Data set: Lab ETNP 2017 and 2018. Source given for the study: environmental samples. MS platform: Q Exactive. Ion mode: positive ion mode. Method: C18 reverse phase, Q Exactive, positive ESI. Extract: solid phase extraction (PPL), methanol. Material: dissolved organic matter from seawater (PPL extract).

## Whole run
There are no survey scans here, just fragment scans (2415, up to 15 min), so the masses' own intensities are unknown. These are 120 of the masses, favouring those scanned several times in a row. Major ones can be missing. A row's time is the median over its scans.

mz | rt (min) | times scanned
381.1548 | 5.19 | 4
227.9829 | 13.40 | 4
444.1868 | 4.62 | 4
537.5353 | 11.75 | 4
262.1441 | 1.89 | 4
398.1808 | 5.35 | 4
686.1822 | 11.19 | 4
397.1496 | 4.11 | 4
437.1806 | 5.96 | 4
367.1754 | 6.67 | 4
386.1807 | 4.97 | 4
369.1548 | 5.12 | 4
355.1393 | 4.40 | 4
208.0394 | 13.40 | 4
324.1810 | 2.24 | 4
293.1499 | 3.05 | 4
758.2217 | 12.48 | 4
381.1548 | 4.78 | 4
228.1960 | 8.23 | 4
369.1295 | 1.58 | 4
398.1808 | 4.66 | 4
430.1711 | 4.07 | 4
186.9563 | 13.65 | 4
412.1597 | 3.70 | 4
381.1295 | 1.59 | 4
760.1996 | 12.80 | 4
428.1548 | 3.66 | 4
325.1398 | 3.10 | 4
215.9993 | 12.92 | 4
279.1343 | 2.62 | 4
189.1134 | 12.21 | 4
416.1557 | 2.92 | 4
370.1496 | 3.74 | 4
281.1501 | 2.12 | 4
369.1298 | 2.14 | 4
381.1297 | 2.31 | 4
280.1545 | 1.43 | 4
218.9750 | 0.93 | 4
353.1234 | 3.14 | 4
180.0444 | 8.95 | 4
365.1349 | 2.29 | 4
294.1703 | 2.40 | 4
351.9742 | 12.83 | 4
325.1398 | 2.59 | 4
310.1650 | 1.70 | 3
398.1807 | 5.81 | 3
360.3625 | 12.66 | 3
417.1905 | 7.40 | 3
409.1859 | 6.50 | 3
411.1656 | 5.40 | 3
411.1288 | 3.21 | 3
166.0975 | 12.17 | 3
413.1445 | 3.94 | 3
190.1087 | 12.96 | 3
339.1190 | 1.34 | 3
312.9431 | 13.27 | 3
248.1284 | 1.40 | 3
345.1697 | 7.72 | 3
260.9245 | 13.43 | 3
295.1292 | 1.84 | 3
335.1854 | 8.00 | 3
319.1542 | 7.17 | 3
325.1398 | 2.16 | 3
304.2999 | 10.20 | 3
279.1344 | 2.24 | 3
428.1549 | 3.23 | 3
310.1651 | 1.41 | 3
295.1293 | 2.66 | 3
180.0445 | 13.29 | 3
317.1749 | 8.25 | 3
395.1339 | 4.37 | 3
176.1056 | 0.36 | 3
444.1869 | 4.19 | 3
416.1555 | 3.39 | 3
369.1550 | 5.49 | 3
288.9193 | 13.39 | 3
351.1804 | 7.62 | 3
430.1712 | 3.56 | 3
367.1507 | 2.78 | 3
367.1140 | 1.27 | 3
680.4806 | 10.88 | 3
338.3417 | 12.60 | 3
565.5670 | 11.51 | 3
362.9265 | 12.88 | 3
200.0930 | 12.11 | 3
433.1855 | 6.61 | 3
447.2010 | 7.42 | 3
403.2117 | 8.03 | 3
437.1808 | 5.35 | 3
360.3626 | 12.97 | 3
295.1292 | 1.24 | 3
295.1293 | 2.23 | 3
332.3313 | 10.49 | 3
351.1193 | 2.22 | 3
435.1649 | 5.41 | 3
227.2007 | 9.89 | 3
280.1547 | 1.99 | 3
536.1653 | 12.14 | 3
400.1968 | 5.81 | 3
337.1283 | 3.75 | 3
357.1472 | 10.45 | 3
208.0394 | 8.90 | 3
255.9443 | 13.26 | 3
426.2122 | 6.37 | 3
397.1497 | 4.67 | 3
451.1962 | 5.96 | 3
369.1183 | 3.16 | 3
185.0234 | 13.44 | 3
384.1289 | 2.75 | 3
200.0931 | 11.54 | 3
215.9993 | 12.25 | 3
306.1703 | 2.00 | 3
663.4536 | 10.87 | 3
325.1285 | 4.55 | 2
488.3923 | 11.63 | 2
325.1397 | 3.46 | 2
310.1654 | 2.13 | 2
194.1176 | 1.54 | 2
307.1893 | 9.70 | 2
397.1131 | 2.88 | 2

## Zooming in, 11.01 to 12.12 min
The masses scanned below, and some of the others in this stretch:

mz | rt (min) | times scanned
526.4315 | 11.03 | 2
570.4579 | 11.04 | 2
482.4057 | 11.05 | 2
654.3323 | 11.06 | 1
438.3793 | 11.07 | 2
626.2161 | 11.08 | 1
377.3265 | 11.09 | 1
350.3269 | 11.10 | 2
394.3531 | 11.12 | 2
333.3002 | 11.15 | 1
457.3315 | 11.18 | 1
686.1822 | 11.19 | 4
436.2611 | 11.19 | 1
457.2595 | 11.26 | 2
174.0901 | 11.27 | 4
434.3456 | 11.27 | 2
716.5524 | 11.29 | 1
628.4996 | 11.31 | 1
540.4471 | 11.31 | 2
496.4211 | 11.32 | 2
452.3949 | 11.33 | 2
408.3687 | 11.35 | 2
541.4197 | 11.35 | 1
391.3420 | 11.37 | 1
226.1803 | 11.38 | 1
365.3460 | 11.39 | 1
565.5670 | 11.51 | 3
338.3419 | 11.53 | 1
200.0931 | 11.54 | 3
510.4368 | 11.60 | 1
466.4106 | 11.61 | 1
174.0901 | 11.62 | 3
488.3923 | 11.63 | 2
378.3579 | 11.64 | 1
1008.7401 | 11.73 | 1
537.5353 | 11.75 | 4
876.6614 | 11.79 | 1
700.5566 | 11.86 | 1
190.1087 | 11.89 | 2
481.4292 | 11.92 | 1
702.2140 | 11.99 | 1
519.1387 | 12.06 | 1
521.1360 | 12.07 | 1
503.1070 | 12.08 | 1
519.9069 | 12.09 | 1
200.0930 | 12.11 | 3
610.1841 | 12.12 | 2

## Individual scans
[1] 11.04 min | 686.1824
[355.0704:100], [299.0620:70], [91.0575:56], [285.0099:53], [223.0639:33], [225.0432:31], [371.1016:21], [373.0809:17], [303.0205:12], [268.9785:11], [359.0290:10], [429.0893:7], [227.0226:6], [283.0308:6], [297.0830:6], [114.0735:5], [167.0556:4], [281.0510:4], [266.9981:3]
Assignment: Reads as siloxane background ion.

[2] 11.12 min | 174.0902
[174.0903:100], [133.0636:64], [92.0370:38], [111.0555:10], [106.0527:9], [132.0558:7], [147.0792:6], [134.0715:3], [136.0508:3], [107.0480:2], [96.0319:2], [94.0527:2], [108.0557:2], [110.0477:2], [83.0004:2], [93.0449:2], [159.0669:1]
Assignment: By mass alone: 132.0558 C7H6N3+.

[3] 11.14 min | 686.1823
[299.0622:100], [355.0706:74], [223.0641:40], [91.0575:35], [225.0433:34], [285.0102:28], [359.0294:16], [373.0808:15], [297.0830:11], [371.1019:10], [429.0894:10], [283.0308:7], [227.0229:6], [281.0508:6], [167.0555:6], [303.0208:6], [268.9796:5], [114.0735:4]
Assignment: Reads as siloxane background ion.

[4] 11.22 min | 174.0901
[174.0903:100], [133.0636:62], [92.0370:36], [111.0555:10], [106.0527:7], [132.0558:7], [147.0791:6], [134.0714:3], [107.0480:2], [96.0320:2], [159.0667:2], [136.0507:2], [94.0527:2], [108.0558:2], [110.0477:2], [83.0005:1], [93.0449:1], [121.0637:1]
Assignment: By mass alone: 134.0714 C7H8N3+, 132.0558 C7H6N3+.

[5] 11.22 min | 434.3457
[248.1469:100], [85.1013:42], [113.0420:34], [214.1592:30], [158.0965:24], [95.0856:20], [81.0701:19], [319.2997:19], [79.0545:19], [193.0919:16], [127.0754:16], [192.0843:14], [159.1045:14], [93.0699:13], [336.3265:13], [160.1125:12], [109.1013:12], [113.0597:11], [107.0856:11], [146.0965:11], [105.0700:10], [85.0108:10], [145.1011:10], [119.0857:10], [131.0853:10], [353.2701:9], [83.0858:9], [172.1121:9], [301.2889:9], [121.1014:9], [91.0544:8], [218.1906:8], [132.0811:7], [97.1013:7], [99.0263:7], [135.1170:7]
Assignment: Formula candidates: C27H48NOS+, score 0.72. If right, neutral C27H47NOS, [M+H]+. Under C27H48NOS+: assigned product ions: 336.3265 C22H42NO+, 319.2997 C22H39O+, 301.2889 C22H37+, 248.1469 C15H22NS+, 218.1906 C15H24N+, 214.1592 C15H20N+, 192.0843 C11H14NS+, 172.1121 C12H14N+, 160.1125 C11H14N+, 158.0965 C11H12N+, 146.0965 C10H12N+, 145.1011 C11H13+, 135.1170 C10H15+, 132.0811 C9H10N+, 131.0853 C10H11+, 121.1014 C9H13+, 119.0857 C9H11+, 113.0420 C6H9S+, 109.1013 C8H13+, 107.0856 C8H11+, 105.0700 C8H9+, 99.0263 C5H7S+, 97.1013 C7H13+, 95.0856 C7H11+, 93.0699 C7H9+, 91.0544 C7H7+, 85.1013 C6H13+, 85.0108 C4H5S+, 83.0858 C6H11+, 81.0701 C6H9+, 79.0545 C6H7+.

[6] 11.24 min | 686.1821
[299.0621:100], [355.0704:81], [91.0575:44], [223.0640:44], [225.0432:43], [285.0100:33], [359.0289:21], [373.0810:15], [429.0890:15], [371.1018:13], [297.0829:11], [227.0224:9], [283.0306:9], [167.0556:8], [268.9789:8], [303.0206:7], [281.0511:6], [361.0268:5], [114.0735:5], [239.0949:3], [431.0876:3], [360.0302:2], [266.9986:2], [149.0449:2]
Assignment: Reads as siloxane background ion.

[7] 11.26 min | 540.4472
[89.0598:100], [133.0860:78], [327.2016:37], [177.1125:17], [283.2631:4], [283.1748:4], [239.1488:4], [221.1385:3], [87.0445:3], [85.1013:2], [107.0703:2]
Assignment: [M+NH4]+ of C28H58O8; a weak lead is CCCCCCCCCCCCCCOCCOCCOCCOCCOCCOCCOCCO or something close to it. Class: Organooxygen compounds.
Peak assignments: 327.2016 C14H31O8+

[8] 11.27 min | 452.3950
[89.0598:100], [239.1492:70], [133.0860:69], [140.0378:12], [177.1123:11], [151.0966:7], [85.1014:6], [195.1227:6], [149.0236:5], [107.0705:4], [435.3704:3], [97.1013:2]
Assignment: [M+NH4]+ of C24H50O6; probably CCCCCCCCCCCCCCOCCOCCOCCOCCOCCO or a near isomer.
Peak assignments: 85.1014 C6H13+ | 151.0966 C6H15O4+ | 195.1227 C8H19O5+ | 239.1492 C10H23O6+

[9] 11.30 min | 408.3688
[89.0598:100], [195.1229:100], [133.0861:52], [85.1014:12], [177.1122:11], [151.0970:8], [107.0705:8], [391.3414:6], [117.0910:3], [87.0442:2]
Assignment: [M+NH4]+ of C22H46O5; a weak lead is 2-[2-[2-(2-tetradecoxyethoxy)ethoxy]ethoxy]ethanol, CCCCCCCCCCCCCCOCCOCCOCCOCCO or something close to it. Class: Organooxygen compounds.
Peak assignments: 85.1014 C6H13+ | 107.0705 C4H11O3+ | 151.0970 C6H15O4+ | 195.1229 C8H19O5+ | 391.3414 C22H47O5+ (loss of NH3)

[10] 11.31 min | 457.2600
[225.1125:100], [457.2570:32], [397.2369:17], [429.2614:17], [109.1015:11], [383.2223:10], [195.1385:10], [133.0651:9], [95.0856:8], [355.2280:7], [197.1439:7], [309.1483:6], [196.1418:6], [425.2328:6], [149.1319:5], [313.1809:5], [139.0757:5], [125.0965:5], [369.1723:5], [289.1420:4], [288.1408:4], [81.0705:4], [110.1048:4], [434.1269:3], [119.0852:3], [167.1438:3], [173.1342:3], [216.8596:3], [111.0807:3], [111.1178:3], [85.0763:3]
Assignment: Formula candidates: C27H37O6+, score 0.11. By mass alone: 109.1015 C8H13+, 95.0856 C7H11+.

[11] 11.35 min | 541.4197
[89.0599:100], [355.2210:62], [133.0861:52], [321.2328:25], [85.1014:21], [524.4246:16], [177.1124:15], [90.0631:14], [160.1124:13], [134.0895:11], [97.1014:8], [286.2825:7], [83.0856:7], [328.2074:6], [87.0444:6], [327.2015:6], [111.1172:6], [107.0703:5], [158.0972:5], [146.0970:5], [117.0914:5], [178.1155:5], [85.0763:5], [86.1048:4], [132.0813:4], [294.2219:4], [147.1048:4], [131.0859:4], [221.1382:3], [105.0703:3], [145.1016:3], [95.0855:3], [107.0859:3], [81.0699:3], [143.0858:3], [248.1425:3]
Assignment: By mass alone: 160.1124 C11H14N+, 133.0861 C6H13O3+, 111.1172 C8H15+, 97.1014 C7H13+, 89.0599 C4H9O2+, 87.0444 C4H7O2+, 85.1014 C6H13+, 83.0856 C6H11+. Commonly read as 133.0861 (polyethylene glycol unit), 89.0599 (polyethylene glycol unit), though other structures fit.

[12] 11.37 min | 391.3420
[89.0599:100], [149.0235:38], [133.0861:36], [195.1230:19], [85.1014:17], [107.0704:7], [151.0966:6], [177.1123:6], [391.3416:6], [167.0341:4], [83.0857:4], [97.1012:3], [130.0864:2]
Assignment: Comes out with scan 9, and together they fit one molecule, C22H46O5, as [M+NH4]+ there and [M+H]+ here. [M+H]+ of C22H46O5; probably 2-[2-[2-(2-tetradecoxyethoxy)ethoxy]ethoxy]ethanol, CCCCCCCCCCCCCCOCCOCCOCCOCCO or a near isomer. Class: Organooxygen compounds.
Peak assignments: 85.1014 C6H13+ | 107.0704 C4H11O3+ | 151.0966 C6H15O4+ | 195.1230 C8H19O5+ | 391.3416 precursor

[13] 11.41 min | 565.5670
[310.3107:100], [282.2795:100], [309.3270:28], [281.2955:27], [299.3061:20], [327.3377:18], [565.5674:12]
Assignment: [M+H]+ of C36H72N2O2; probably N-[2-(hexadecanoylamino)ethyl]octadecanamide, CCCCCCCCCCCCCCCCCC(=O)NCCNC(=O)CCCCCCCCCCCCCCC or a near isomer. Class: Fatty Acyls.
Peak assignments: 281.2955 C18H37N2+ | 282.2795 C18H36NO+ | 299.3061 C18H39N2O+ | 309.3270 C20H41N2+ | 310.3107 C20H40NO+ | 327.3377 C20H43N2O+ | 565.5674 precursor

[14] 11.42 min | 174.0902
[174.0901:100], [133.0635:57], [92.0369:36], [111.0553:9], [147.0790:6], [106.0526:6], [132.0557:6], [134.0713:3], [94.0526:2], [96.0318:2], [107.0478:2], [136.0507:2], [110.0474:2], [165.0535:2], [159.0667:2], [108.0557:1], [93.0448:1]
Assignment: Mass differences fit HCN to 147.0790. By mass alone: 132.0557 C7H6N3+.

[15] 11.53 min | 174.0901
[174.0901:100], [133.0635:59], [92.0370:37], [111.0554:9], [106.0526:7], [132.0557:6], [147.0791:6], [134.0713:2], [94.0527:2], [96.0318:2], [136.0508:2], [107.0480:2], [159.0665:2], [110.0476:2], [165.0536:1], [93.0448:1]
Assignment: By mass alone: 132.0557 C7H6N3+.

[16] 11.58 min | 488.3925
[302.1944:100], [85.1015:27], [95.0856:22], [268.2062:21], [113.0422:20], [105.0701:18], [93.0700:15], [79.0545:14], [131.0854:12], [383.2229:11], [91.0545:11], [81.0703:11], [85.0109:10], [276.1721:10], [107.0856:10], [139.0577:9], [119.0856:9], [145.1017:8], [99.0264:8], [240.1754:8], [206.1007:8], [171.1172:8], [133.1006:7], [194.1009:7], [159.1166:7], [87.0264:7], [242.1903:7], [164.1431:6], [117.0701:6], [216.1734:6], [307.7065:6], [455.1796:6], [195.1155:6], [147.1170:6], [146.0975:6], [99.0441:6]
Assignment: Formula candidates: C31H54NOS+, score 0.43. By mass alone: 171.1172 C13H15+, 164.1431 C11H18N+, 159.1166 C12H15+, 147.1170 C11H15+, 145.1017 C11H13+, 131.0854 C10H11+, 119.0856 C9H11+, 117.0701 C9H9+, 107.0856 C8H11+, 105.0701 C8H9+, 99.0441 C5H7O2+, 95.0856 C7H11+, 93.0700 C7H9+, 91.0545 C7H7+, 85.1015 C6H13+, 81.0703 C6H9+, 79.0545 C6H7+.

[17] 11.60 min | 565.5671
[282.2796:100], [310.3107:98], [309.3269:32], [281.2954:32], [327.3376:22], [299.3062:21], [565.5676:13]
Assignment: [M+H]+ of C36H72N2O2; probably N-[2-(hexadecanoylamino)ethyl]octadecanamide, CCCCCCCCCCCCCCCCCC(=O)NCCNC(=O)CCCCCCCCCCCCCCC or a near isomer. Class: Fatty Acyls.
Peak assignments: 281.2954 C18H37N2+ | 282.2796 C18H36NO+ | 299.3062 C18H39N2O+ | 309.3269 C20H41N2+ | 310.3107 C20H40NO+ | 327.3376 C20H43N2O+ | 565.5676 precursor

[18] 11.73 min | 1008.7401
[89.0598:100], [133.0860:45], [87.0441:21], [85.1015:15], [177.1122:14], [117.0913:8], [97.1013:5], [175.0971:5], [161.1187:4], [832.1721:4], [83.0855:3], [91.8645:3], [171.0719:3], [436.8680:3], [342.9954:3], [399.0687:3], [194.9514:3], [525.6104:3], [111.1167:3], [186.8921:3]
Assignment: [M+NH4]+ of C50H102O18; a weak lead is CCCCCCCCCCCCCCCCOCCOCCOCCOCCOCCOCCOCCOCCOCCOCCOCCOCCOCCOCCOCCOCCOCCO or something close to it.
Peak assignments: 85.1015 C6H13+ | 87.0441 C4H7O2+ | 89.0598 C4H9O2+ | 97.1013 C7H13+ | 117.0913 C6H13O2+ | 133.0860 C6H13O3+ | 175.0971 C8H15O4+ | 177.1122 C8H17O4+

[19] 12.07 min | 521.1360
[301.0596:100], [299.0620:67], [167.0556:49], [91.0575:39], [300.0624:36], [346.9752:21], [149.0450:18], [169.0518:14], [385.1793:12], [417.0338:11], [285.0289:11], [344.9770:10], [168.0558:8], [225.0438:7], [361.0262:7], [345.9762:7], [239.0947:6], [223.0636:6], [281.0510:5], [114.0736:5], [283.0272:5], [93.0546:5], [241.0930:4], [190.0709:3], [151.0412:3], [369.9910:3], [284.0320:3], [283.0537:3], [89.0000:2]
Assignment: By mass alone: 168.0558 C10H6N3+, 149.0450 C5H9O5+.

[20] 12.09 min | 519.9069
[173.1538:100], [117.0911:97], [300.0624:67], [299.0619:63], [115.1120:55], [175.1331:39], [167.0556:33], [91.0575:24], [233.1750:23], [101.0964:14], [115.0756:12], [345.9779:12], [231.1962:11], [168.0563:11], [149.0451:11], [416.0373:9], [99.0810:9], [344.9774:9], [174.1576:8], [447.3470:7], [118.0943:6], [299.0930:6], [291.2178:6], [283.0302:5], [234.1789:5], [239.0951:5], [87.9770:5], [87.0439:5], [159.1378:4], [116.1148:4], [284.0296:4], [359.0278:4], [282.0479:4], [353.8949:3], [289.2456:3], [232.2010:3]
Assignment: By mass alone: 173.1538 C10H21O2+, 149.0451 C5H9O5+, 117.0911 C6H13O2+, 115.1120 C7H15O+, 115.0756 C6H11O2+, 101.0964 C6H13O+, 99.0810 C6H11O+.

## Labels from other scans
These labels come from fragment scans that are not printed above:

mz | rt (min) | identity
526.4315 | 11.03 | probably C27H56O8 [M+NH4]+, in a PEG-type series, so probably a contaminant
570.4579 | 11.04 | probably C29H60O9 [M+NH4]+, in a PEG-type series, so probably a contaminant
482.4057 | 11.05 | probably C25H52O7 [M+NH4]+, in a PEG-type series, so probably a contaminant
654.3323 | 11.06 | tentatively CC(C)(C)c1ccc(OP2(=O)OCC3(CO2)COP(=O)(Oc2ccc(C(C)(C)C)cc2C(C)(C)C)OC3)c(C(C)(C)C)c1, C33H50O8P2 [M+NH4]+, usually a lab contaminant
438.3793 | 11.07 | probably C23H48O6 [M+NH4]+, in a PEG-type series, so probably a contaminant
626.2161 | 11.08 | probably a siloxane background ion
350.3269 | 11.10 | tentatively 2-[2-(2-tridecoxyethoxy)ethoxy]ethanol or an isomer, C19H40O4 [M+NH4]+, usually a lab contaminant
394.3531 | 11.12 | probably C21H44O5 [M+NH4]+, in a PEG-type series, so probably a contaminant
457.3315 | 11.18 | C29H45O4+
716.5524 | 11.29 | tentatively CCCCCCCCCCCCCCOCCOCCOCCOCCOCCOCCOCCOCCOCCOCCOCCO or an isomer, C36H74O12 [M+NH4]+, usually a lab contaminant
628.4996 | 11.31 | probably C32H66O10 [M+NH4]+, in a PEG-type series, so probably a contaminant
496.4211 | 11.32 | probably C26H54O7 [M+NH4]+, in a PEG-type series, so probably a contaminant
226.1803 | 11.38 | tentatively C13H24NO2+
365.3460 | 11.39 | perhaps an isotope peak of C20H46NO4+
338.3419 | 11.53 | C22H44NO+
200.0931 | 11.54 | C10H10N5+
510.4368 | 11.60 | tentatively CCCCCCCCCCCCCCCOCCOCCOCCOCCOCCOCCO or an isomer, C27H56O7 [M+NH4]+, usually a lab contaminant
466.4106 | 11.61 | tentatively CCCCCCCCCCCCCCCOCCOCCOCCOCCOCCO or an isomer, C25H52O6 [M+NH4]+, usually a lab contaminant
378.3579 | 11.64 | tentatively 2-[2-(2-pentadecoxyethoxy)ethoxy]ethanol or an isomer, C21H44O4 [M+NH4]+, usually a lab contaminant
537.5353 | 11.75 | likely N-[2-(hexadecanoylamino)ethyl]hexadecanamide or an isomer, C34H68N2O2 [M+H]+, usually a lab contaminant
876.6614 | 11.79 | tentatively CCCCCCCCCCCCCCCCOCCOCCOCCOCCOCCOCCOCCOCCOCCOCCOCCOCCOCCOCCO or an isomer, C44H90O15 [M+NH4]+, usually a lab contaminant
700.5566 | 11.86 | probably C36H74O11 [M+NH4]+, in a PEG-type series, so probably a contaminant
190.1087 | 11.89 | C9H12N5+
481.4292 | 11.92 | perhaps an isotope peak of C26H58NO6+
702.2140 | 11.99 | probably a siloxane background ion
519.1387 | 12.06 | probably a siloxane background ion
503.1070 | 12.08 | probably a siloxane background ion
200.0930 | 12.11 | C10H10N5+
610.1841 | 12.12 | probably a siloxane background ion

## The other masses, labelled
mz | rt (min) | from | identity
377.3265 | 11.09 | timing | probably [M+H]+ of the molecule that gives 394.3531 (C21H44O5), in a PEG-type series, so probably a contaminant
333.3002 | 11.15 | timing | probably [M+H]+ of the molecule that gives 350.3269 (tentatively 2-[2-(2-tridecoxyethoxy)ethoxy]ethanol or an isomer), usually a lab contaminant
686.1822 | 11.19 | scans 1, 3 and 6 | probably a siloxane background ion
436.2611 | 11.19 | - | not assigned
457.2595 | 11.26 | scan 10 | not assigned
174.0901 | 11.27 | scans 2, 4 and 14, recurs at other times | not assigned (perhaps background, or a peak's tail)
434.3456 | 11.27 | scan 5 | not assigned
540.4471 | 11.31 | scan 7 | tentatively CCCCCCCCCCCCCCOCCOCCOCCOCCOCCOCCOCCO or an isomer, C28H58O8 [M+NH4]+, usually a lab contaminant
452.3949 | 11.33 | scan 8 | likely CCCCCCCCCCCCCCOCCOCCOCCOCCOCCO or an isomer, C24H50O6 [M+NH4]+, usually a lab contaminant
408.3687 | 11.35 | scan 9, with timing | probably [M+NH4]+ of the molecule that gives 391.3420 (C22H46O5), usually a lab contaminant
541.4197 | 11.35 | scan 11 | not assigned
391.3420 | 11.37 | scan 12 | likely 2-[2-[2-(2-tetradecoxyethoxy)ethoxy]ethoxy]ethanol or an isomer, C22H46O5 [M+H]+, usually a lab contaminant
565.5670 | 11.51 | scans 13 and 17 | likely N-[2-(hexadecanoylamino)ethyl]octadecanamide or an isomer, C36H72N2O2 [M+H]+, usually a lab contaminant
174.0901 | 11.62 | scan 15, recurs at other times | not assigned (perhaps background, or a peak's tail)
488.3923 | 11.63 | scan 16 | not assigned
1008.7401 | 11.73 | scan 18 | tentatively CCCCCCCCCCCCCCCCOCCOCCOCCOCCOCCOCCOCCOCCOCCOCCOCCOCCOCCOCCOCCOCCOCCO or an isomer, C50H102O18 [M+NH4]+, usually a lab contaminant
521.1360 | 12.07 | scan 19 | not assigned
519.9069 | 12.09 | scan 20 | not assigned

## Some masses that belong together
- At 11.10 min, 2 masses probably come from one molecule, tentatively 2-[2-(2-tridecoxyethoxy)ethoxy]ethanol or an isomer (C19H40O4), usually a lab contaminant: 350.3269 [M+NH4]+ and 333.3002 [M+H]+.
- At 11.12 min, 2 masses probably come from one molecule, C21H44O5, in a PEG-type series, so probably a contaminant: 394.3531 [M+NH4]+ and 377.3265 [M+H]+.
- At 11.37 min, 2 masses probably come from one molecule, likely 2-[2-[2-(2-tetradecoxyethoxy)ethoxy]ethoxy]ethanol or an isomer (C22H46O5), usually a lab contaminant: 391.3420 [M+H]+ and 408.3687 [M+NH4]+.